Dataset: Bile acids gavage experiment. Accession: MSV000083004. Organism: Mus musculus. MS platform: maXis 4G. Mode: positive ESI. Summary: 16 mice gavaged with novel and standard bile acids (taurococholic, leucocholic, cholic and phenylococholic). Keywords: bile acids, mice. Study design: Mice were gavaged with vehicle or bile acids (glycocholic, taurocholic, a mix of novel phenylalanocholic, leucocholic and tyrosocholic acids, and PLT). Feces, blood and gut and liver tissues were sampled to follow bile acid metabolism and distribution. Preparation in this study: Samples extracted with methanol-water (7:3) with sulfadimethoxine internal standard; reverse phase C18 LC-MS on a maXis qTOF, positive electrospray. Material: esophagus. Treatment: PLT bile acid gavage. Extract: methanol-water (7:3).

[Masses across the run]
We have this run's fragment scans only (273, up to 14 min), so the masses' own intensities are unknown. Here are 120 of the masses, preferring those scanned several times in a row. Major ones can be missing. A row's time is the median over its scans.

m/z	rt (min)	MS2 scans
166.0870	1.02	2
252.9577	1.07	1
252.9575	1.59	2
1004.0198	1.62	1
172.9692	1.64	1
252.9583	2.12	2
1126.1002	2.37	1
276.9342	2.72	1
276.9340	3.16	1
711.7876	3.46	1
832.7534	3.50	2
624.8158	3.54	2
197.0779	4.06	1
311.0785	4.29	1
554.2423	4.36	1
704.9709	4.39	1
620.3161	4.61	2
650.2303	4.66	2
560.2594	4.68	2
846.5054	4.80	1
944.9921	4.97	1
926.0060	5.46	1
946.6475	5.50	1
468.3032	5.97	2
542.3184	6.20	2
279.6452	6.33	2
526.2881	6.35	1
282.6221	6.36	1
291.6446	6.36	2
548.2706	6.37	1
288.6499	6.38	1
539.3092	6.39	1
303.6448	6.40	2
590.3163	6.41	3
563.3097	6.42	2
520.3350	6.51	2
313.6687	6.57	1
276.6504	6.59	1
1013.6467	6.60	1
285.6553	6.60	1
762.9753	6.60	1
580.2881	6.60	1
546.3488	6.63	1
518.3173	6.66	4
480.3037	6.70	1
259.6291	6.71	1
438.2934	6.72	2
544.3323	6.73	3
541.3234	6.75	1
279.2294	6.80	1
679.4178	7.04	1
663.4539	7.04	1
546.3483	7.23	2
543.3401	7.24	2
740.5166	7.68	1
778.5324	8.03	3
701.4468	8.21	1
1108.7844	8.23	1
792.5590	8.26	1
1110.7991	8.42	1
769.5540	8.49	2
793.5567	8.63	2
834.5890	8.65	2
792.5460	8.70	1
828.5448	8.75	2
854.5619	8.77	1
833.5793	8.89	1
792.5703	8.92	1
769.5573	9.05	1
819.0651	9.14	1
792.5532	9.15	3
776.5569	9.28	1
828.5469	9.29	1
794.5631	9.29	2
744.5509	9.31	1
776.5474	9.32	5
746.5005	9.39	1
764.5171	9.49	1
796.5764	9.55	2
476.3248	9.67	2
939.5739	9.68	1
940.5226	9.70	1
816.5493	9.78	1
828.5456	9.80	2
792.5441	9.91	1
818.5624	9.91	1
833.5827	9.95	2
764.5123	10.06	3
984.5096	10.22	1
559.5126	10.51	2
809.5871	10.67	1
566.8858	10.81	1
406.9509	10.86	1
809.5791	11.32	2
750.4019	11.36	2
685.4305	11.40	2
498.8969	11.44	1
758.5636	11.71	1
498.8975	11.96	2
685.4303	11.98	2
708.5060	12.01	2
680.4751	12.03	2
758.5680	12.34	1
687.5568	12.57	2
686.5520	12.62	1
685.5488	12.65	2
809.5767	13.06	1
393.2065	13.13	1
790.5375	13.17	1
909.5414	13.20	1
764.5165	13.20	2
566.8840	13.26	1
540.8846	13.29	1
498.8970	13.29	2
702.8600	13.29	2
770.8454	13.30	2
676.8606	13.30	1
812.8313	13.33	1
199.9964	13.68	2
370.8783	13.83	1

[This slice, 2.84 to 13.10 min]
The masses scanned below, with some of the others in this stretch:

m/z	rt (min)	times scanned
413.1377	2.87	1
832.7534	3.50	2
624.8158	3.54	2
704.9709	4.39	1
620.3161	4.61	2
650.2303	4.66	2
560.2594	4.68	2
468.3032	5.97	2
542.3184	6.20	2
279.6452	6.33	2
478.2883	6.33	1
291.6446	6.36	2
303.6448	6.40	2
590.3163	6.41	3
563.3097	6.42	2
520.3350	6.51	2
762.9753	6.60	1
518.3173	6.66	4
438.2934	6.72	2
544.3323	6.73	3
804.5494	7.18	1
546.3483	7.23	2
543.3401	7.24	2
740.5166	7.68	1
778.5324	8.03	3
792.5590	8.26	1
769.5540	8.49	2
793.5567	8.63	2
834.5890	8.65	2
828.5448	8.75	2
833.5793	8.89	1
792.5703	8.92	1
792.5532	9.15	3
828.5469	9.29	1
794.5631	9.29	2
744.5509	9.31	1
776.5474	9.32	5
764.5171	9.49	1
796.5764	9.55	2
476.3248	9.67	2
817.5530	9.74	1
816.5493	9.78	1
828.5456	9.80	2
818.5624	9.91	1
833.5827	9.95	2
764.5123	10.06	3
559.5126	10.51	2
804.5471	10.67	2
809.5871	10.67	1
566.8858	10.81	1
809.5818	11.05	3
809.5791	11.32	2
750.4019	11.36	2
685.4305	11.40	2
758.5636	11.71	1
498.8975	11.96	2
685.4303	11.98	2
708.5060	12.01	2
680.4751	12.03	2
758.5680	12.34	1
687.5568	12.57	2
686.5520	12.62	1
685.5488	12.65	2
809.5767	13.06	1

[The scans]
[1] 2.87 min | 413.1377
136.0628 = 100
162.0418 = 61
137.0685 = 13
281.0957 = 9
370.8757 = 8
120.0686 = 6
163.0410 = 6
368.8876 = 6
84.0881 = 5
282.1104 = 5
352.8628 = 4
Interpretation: Formula C15H20N6O8, ion [M+H]+. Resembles N6-Threonylcarbamoyladenosine (CC(O)C(NC(=O)Nc1ncnc2c1ncn2C1OC(CO)C(O)C1O)C(=O)O) but not peak for peak; possibly an isomer.
Fragment ions:
  m/z 136.0628 C5H6N5+
  m/z 162.0418 C6H4N5O+

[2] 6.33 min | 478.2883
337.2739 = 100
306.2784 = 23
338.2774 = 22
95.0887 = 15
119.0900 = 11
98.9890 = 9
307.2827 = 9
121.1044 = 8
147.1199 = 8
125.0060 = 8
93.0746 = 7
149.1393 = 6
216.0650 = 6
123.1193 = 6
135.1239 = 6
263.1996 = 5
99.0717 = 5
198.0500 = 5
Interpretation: lysophosphatidylethanolamine; LPE 18:2; C23H44NO7P; [M+H]+. The chain is known only by its carbons and double bonds.
Fragment ions:
  m/z 263.1996 C17H27O2+
  m/z 306.2784 C20H36NO+ (C3H9O6P lost)
  m/z 337.2739 C21H37O3+ (C2H8NO4P lost)

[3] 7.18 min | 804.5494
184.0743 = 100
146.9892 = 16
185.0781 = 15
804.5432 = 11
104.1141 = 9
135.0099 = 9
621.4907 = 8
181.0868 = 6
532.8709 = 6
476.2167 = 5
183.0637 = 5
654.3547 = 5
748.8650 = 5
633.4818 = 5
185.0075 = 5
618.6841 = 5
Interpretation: Fragments are those of a phosphatidylcholine. Mass fits PC 38:7, C46H78NO8P, as [M+H]+. Sum composition; the individual chains are not resolved.
Fragment ions:
  m/z 181.0868 C10H13O3+
  m/z 476.2167 C25H35NO6P+
  m/z 633.4818 C35H70O7P+ (C11H9NO lost)

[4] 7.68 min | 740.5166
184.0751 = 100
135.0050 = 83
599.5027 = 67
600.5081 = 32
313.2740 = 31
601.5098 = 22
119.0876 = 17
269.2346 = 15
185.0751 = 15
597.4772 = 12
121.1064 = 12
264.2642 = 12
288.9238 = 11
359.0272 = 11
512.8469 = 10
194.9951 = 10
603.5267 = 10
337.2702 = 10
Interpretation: The ion is C41H75NO8P+. Class: Glycerophospholipids.
Fragment ions:
  m/z 313.2740 C19H37O3+
  m/z 599.5027 C39H67O4+ (C2H8NO4P lost)

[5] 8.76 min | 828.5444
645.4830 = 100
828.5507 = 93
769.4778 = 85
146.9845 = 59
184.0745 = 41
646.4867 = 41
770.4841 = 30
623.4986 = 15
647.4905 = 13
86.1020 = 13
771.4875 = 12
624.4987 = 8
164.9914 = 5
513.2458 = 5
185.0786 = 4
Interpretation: The ion is C46H80NNaO8P+.
Fragment ions:
  m/z 146.9845 C4H4O4P+
  m/z 164.9914 C2H7NaO5P+
  m/z 769.4778 C43H71NaO8P+ (C3H9N lost)
  m/z 828.5507 C46H80NNaO8P+ precursor

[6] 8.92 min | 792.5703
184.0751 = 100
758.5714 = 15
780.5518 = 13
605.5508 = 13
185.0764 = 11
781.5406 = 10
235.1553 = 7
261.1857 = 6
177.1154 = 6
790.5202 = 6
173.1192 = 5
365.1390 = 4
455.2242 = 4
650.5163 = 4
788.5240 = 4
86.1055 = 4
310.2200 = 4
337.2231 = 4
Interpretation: Ion formula probably C42H83NO10P+.
Fragment ions:
  m/z 235.1553 C11H23O5+
  m/z 261.1857 C17H25O2+
  m/z 337.2231 C16H33O7+
  m/z 605.5508 C39H73O4+ (C3H10NO6P lost)

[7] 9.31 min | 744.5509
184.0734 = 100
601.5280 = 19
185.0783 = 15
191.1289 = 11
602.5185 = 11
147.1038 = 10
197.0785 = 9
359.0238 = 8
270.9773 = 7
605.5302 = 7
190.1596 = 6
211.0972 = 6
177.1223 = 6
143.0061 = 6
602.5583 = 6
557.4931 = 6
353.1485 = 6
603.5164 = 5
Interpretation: The ion is C41H79NO8P+.
Fragment ions:
  m/z 147.1038 C10H13N+•
  m/z 190.1596 C13H20N+
  m/z 191.1289 C9H19O4+
  m/z 211.0972 C11H15O4+
  m/z 557.4931 C37H65O3+
  m/z 602.5185 C38H68NO4+
  m/z 605.5302 C35H74O5P+ (C6H5NO3 lost)

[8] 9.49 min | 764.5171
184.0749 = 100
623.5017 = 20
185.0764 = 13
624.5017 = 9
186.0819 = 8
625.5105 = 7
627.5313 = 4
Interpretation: The ion is C43H75NO8P+. Class: Glycerophospholipids.

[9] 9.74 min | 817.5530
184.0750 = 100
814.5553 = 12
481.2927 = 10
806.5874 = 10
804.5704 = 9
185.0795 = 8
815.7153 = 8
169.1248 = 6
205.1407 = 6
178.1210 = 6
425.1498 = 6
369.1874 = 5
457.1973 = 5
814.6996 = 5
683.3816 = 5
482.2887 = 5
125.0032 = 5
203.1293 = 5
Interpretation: Ion formula probably C47H79NO8P+.

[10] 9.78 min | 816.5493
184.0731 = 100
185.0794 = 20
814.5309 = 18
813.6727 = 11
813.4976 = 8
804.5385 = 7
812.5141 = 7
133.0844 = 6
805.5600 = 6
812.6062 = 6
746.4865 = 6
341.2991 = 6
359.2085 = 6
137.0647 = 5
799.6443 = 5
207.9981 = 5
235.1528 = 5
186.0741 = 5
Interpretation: Ion formula probably C47H79NO8P+. Class: Glycerophospholipids.
Fragment ions:
  m/z 235.1528 C11H23O5+
  m/z 746.4865 C46H69NO5P+

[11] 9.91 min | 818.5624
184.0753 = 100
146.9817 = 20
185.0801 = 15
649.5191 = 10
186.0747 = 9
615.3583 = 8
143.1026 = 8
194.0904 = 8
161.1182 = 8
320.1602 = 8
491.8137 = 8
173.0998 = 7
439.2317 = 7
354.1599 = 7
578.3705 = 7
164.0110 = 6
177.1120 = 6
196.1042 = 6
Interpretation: Ion formula probably C47H81NO8P+.
Fragment ions:
  m/z 161.1182 C8H17O3+
  m/z 164.0110 C4H7NO4P+
  m/z 320.1602 C14H27NO5P+

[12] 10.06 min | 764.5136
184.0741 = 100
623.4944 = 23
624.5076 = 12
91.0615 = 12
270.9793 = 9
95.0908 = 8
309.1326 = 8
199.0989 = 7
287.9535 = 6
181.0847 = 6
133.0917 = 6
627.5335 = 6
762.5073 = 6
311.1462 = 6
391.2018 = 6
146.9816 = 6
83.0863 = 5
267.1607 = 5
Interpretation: Ion formula probably C43H75NO8P+.
Fragment ions:
  m/z 83.0863 C6H11+
  m/z 267.1607 C15H23O4+
  m/z 391.2018 C22H32O4P+
  m/z 627.5335 C41H71O4+ (C2H4NO4P lost)

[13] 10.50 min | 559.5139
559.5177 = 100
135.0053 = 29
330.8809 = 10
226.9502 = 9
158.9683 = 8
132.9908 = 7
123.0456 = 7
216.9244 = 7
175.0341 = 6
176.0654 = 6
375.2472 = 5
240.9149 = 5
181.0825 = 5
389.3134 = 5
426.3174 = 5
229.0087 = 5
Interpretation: Ion formula probably C34H68N2NaO2+. This ion alone may not settle the call.

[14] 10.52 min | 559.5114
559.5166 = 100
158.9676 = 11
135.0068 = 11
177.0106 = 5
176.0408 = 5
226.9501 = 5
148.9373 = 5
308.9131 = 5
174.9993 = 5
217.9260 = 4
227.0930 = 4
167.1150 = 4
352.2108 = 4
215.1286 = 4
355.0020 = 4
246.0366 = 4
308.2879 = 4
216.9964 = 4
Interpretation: Ion formula probably C34H68N2NaO2+. This ion alone may not settle the call.

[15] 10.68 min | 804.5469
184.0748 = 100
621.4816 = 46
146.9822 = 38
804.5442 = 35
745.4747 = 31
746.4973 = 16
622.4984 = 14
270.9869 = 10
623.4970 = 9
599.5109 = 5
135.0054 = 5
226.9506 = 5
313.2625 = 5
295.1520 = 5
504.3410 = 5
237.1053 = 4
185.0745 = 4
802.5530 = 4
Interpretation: Probably PC 38:7, C46H78NO8P, as [M+H]+.

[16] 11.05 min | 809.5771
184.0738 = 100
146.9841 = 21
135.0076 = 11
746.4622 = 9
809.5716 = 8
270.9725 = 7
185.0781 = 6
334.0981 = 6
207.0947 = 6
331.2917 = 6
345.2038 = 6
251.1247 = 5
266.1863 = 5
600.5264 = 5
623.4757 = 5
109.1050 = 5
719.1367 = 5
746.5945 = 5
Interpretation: Ion formula probably C45H82N2O8P+.
Fragment ions:
  m/z 146.9841 C4H4O4P+
  m/z 266.1863 C12H29NO3P+
  m/z 623.4757 C32H68N2O7P+ (C13H14O lost)

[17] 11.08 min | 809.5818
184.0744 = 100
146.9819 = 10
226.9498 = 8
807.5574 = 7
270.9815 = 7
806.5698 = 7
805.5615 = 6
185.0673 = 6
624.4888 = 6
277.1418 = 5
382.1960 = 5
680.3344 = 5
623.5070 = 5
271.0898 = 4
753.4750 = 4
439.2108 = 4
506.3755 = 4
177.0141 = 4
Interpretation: Ion formula probably C45H82N2O8P+. This scan alone may not settle the call.
Chance of each structure for C45H81N2O8P [M+H]+:
  CCCCCCCCCCCCCCCC=CC(O)C(COP(=O)([O-])OCC[N+](C)(C)C)NC(=O)CCCC=CCC1C=CC(=O)C1C=CC(O)CCCCC (6%)
  not listed (94%)
Fragment ions:
  m/z 506.3755 C30H53NO3P+

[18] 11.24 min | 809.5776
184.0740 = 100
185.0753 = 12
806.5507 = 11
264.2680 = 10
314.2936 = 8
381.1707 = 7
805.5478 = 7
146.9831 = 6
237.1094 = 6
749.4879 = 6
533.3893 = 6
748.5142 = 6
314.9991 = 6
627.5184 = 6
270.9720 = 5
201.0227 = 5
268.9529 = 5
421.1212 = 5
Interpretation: C45H82N2O8P+; most likely C45H81N2O8P as [M+H]+. No structure assigned.
Chance of each structure for C45H81N2O8P [M+H]+:
  CCCCCCCCCCCCCCCC=CC(O)C(COP(=O)([O-])OCC[N+](C)(C)C)NC(=O)CCCC=CCC1C=CC(=O)C1C=CC(O)CCCCC (10%)
  not listed (90%)
Fragment ions:
  m/z 264.2680 C18H34N+
  m/z 533.3893 C31H54N2O3P+

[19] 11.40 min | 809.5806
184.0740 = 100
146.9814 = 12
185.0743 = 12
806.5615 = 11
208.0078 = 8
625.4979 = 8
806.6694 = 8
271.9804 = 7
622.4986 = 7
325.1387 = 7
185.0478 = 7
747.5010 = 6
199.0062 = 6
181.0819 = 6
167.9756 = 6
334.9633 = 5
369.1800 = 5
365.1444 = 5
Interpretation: Ion formula probably C45H82N2O8P+. This scan alone may not settle the call.
Chance of each structure for C45H81N2O8P [M+H]+:
  CCCCCCCCCCCCCCCC=CC(O)C(COP(=O)([O-])OCC[N+](C)(C)C)NC(=O)CCCC=CCC1C=CC(=O)C1C=CC(O)CCCCC (6%)
  not listed (94%)
Fragment ions:
  m/z 181.0819 C5H13N2O5+
  m/z 622.4986 C37H69NO4P+ (C8H13NO4 lost)

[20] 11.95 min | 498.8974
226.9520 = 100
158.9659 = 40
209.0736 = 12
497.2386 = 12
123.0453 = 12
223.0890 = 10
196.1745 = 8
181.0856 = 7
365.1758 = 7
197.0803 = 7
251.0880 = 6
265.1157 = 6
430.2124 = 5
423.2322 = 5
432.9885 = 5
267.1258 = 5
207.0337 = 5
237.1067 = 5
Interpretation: Reads as salt cluster ion. This scan alone may not settle the call.

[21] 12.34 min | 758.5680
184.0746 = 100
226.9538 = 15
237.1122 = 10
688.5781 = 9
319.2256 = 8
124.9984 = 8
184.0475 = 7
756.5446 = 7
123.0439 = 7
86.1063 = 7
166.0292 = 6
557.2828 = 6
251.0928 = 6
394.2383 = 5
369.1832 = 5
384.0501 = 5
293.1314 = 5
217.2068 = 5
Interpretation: Level 3: PC 34:2 | C42H80NO8P | [M+H]+. Sum composition; the individual chains are not resolved.
Fragment ions:
  m/z 123.0439 C7H7O2+
  m/z 237.1122 C13H17O4+
  m/z 251.0928 C13H15O5+
  m/z 319.2256 C20H31O3+

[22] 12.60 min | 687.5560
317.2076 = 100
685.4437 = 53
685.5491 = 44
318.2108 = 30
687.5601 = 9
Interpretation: A weak lead: CE 18:3;O, C45H74O3, [M+Na]+. The selected precursor is its M+2 isotope peak.

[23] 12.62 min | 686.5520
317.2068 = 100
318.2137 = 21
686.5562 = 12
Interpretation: Probably CE 18:3;O, C45H74O3, as [M+Na]+. The selected precursor is its M+1 isotope peak.

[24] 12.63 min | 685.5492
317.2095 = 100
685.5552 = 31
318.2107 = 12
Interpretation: C45H74NaO3+; most likely C45H74O3 as [M+Na]+. No structure assigned. Class: Steroids and steroid derivatives.

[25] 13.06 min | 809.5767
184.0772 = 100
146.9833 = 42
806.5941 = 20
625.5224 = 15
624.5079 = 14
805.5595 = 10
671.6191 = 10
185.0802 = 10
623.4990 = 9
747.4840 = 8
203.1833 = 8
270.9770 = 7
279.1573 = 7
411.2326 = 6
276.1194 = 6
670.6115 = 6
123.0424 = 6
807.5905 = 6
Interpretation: Ion formula probably C45H82N2O8P+.
Fragment ions:
  m/z 146.9833 C4H4O4P+
  m/z 276.1194 C8H23NO7P+

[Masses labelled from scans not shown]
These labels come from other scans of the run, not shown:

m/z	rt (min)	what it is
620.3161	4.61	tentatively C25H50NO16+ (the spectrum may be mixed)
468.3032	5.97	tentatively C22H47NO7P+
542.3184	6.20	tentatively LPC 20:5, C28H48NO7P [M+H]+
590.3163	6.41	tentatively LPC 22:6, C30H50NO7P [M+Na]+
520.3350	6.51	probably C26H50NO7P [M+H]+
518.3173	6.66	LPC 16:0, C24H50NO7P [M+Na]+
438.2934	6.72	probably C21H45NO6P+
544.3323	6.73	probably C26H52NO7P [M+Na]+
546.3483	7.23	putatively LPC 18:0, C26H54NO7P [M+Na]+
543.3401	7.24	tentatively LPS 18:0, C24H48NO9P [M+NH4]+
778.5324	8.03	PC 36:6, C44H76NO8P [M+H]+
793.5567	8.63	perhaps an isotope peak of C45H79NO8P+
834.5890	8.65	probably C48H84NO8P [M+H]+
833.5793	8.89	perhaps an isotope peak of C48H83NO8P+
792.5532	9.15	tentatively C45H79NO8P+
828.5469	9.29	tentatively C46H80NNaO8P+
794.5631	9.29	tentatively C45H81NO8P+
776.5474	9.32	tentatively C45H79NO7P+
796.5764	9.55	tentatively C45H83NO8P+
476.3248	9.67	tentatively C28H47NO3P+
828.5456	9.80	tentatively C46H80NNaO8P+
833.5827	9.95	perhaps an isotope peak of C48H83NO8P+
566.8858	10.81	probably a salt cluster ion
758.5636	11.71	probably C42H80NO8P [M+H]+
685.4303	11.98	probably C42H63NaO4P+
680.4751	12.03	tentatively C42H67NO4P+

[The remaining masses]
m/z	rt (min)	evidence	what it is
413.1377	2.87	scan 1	tentatively N6-Threonylcarbamoyladenosine or an isomer, C15H20N6O8 [M+H]+
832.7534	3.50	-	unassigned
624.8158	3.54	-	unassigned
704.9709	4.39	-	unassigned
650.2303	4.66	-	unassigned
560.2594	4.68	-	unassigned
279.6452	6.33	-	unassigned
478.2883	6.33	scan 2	LPE 18:2, C23H44NO7P [M+H]+
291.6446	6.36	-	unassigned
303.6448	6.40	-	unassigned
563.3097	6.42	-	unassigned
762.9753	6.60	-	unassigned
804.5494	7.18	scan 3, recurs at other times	PC 38:7, C46H78NO8P [M+H]+ (perhaps background, or a peak's tail)
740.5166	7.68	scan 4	C41H75NO8P+
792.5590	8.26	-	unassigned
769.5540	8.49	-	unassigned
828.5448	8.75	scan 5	C46H80NNaO8P+
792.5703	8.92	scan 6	tentatively C42H83NO10P+
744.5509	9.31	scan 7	C41H79NO8P+
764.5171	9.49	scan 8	C43H75NO8P+
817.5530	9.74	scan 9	perhaps an isotope peak of C47H79NO8P+
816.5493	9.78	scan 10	tentatively C47H79NO8P+
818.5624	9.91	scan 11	tentatively C47H81NO8P+
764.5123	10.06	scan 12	tentatively C43H75NO8P+
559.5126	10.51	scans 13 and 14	tentatively C34H68N2NaO2+
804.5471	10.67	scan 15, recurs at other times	likely PC 38:7, C46H78NO8P [M+H]+ (perhaps background, or a peak's tail)
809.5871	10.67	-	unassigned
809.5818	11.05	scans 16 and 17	tentatively C45H82N2O8P+
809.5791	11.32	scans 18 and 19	probably C45H81N2O8P [M+H]+
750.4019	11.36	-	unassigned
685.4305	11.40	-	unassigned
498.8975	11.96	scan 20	probably a salt cluster ion
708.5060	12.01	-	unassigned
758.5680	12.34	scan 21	PC 34:2, C42H80NO8P [M+H]+
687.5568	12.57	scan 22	perhaps an isotope peak of C45H74NaO3+
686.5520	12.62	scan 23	perhaps an isotope peak of C45H74NaO3+
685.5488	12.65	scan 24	probably C45H74O3 [M+Na]+
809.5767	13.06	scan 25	tentatively C45H82N2O8P+